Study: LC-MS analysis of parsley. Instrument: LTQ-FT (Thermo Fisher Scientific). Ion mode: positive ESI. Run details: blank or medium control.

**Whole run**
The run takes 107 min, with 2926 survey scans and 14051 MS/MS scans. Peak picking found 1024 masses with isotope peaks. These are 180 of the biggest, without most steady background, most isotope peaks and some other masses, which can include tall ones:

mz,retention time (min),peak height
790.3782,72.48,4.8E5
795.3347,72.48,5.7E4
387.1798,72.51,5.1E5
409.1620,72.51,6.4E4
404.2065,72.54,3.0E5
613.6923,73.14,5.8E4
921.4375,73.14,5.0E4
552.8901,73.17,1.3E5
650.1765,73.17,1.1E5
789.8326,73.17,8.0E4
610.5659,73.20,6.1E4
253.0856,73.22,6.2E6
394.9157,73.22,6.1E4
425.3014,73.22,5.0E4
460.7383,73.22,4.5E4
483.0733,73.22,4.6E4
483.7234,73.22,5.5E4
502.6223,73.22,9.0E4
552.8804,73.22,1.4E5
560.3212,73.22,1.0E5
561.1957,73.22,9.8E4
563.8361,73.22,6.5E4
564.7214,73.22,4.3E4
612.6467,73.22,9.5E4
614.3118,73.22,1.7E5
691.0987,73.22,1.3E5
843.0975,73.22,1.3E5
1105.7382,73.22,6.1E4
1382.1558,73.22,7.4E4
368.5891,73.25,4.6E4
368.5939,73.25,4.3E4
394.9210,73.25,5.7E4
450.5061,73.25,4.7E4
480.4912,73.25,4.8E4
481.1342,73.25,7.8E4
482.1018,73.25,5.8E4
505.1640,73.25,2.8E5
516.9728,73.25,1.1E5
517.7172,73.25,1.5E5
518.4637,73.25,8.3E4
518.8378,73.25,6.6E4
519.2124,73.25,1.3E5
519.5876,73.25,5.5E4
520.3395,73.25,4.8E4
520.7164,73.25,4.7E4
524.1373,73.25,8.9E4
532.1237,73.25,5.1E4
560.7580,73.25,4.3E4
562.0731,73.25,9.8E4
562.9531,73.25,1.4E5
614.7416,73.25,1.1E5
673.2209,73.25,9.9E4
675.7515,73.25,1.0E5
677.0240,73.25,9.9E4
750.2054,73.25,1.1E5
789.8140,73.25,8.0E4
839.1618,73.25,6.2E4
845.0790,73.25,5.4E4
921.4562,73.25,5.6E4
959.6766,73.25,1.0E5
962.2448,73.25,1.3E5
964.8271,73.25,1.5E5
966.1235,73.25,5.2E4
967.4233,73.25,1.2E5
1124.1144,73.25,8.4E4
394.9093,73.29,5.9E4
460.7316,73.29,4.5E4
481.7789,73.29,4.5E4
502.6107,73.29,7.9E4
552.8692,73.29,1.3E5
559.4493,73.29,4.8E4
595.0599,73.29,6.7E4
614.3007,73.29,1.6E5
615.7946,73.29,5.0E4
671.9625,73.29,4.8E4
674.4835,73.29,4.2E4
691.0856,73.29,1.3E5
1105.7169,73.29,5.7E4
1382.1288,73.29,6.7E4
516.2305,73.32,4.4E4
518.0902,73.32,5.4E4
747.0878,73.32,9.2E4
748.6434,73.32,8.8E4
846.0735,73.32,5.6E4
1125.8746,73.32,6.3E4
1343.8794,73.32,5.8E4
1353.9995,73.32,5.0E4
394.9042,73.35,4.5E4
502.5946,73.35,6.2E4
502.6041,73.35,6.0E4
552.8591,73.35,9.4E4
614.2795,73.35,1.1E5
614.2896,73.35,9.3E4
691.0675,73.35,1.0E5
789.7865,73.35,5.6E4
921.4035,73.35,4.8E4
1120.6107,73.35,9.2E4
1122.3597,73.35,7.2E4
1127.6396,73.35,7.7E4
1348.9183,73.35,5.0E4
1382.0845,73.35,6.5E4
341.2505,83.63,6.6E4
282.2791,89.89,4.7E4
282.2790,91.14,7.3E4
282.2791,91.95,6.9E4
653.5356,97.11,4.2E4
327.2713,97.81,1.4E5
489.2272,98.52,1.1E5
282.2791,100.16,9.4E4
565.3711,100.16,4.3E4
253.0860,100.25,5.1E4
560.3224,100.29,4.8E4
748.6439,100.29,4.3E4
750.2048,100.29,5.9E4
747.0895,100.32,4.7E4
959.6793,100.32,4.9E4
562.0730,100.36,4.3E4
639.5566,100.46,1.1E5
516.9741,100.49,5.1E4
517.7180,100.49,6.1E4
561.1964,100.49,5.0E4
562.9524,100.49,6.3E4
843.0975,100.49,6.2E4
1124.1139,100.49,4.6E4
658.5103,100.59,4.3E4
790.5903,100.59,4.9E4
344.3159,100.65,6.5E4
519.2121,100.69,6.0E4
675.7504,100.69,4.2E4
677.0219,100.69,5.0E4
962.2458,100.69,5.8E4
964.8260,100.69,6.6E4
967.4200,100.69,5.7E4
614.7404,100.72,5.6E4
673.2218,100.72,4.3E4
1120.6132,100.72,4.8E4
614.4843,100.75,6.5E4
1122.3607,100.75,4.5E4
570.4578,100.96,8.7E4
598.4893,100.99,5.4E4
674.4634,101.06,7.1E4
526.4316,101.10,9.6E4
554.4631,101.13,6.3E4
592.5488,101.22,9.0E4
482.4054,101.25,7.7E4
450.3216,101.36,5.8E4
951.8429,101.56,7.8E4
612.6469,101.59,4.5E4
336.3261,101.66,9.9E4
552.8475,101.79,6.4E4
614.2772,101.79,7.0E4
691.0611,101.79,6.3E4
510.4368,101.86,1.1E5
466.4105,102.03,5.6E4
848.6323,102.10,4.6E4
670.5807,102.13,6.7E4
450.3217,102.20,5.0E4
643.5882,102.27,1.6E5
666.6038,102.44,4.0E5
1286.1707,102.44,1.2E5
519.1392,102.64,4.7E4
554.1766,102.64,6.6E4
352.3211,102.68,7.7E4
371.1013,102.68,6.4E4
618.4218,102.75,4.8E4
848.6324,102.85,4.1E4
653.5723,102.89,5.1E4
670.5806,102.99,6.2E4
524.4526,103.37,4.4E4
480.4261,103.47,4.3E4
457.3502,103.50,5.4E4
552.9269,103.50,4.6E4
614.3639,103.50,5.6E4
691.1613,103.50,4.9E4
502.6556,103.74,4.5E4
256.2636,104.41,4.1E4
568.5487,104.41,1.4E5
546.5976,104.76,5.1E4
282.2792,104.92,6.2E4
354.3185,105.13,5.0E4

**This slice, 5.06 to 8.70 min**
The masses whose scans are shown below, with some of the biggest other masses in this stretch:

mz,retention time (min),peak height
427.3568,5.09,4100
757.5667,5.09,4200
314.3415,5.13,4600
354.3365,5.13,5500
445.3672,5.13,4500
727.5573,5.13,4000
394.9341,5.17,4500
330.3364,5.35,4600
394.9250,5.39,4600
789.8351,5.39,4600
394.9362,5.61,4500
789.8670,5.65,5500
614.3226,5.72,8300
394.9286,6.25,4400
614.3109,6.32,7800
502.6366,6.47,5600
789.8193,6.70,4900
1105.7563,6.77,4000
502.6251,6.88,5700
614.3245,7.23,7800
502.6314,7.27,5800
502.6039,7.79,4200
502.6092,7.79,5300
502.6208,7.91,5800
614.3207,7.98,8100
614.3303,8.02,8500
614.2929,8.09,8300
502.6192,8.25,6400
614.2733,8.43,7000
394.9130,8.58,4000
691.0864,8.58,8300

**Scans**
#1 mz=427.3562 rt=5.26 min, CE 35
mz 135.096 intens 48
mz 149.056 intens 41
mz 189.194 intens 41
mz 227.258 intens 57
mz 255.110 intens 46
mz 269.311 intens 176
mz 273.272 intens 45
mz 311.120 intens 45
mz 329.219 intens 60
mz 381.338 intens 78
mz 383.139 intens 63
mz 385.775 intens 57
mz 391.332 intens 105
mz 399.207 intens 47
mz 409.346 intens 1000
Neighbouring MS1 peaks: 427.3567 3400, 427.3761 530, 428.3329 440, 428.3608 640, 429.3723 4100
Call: Ion formula probably C29H47O2+.
Peak assignments: 409.346 = C29H45O+ (H2O lost)

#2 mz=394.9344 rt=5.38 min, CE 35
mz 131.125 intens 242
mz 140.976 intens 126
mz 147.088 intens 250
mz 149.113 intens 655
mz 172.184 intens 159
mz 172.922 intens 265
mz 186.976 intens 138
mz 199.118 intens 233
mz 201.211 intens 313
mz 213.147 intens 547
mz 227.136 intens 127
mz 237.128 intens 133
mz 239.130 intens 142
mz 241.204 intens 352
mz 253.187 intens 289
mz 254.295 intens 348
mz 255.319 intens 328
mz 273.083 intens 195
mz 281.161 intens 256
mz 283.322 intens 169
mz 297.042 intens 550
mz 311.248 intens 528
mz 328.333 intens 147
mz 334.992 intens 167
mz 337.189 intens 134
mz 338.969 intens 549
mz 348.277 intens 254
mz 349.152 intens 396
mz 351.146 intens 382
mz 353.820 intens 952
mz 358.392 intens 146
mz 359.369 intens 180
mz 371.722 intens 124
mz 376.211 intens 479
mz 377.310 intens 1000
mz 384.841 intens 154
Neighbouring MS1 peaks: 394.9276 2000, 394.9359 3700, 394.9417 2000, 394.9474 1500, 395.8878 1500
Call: No confident match or formula. The spectrum may be mixed.

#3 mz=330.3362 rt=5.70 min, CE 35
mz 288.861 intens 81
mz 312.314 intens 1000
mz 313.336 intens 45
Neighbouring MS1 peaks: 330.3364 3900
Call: Ion formula probably C20H44NO2+. Some main peaks are unassigned, so the spectrum may be mixed.

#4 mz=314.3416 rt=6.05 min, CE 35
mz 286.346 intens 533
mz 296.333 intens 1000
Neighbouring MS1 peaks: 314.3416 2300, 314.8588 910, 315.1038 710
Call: Ion formula probably C20H44NO+.

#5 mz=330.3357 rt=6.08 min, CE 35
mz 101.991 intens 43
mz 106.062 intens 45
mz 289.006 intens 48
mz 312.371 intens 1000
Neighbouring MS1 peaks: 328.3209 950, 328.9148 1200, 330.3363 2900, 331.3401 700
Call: Ion formula probably C20H44NO2+. Some main peaks are unassigned, so the spectrum may be mixed.

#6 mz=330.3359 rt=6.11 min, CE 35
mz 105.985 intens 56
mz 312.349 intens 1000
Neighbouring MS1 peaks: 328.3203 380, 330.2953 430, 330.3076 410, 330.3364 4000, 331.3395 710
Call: Ion formula probably C20H44NO2+. Some main peaks are unassigned, so the spectrum may be mixed.

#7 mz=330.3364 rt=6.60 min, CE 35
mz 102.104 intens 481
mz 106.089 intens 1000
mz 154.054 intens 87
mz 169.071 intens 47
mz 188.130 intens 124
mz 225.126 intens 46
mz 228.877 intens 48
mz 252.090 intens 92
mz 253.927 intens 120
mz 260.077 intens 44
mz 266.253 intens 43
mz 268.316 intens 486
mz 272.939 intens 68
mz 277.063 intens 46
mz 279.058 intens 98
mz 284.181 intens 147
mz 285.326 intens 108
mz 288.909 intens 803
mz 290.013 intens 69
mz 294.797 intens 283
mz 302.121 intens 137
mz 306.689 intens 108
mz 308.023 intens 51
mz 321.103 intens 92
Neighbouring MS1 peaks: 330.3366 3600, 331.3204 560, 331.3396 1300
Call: Ion formula probably C20H44NO2+. Some main peaks are unassigned, so the spectrum may be mixed.

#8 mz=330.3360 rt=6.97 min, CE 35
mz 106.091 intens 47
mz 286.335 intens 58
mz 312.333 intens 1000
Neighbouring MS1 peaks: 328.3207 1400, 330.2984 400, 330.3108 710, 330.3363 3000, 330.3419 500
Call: Ion formula probably C20H44NO2+. Some main peaks are unassigned, so the spectrum may be mixed.

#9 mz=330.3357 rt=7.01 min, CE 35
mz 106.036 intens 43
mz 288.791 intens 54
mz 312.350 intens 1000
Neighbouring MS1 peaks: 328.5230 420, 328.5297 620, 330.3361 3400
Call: Ion formula probably C20H44NO2+. Some main peaks are unassigned, so the spectrum may be mixed.

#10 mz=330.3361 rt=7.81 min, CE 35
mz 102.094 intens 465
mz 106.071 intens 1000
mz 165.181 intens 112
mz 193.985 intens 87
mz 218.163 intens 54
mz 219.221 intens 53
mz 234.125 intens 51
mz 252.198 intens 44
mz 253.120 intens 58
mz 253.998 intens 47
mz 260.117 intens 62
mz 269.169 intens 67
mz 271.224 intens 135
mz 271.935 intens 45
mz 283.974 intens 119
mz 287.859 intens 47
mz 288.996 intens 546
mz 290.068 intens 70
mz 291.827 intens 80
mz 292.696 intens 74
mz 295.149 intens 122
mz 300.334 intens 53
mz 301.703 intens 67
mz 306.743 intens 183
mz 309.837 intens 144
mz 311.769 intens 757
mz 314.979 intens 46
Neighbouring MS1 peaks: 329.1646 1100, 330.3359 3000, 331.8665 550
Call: Ion formula probably C20H44NO2+. Some main peaks are unassigned, so the spectrum may be mixed.

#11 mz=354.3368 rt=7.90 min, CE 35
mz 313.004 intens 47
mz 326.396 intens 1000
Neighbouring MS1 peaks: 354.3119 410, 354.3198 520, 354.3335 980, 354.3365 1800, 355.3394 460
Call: Ion formula probably C22H44NO2+. Some main peaks are unassigned, so the spectrum may be mixed. The spectrum may be mixed.

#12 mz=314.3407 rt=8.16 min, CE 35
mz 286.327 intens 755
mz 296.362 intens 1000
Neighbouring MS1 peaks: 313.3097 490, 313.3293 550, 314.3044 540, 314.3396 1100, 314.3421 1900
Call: Ion formula probably C20H44NO+. A better scan would help confirm this. Some main peaks are unassigned, so the spectrum may be mixed. The spectrum may be mixed.

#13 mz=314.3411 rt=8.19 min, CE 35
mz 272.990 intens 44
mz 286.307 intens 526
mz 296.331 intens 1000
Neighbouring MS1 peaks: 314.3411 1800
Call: Ion formula probably C20H44NO+.
Peak assignments: 296.331 = C20H42N+ (H2O lost)
Possible structures for C20H43NO [M+H]+ (probability): Paecilaminol, CCC(C)CC(C)CCCCCCCCCCC(O)C(C)N (0.10); not listed (0.90)

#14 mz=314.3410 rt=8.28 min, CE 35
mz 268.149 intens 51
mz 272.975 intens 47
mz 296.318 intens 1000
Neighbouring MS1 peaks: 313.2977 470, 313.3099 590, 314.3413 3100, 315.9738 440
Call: Ion formula probably C20H44NO+. A better scan would help confirm this. Some main peaks are unassigned, so the spectrum may be mixed.

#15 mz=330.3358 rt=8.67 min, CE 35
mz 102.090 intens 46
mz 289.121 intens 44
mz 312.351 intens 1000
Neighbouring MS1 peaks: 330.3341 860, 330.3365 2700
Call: Ion formula probably C20H44NO2+. Some main peaks are unassigned, so the spectrum may be mixed.

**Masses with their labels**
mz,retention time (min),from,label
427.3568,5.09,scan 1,tentatively C29H47O2+
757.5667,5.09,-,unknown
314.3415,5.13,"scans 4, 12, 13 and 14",tentatively C20H44NO+
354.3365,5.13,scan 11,tentatively C22H44NO2+ (the spectrum may be mixed)
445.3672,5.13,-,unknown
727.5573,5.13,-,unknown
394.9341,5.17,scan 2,unknown
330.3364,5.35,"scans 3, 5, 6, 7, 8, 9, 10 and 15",tentatively C20H44NO2+ (the spectrum may be mixed)
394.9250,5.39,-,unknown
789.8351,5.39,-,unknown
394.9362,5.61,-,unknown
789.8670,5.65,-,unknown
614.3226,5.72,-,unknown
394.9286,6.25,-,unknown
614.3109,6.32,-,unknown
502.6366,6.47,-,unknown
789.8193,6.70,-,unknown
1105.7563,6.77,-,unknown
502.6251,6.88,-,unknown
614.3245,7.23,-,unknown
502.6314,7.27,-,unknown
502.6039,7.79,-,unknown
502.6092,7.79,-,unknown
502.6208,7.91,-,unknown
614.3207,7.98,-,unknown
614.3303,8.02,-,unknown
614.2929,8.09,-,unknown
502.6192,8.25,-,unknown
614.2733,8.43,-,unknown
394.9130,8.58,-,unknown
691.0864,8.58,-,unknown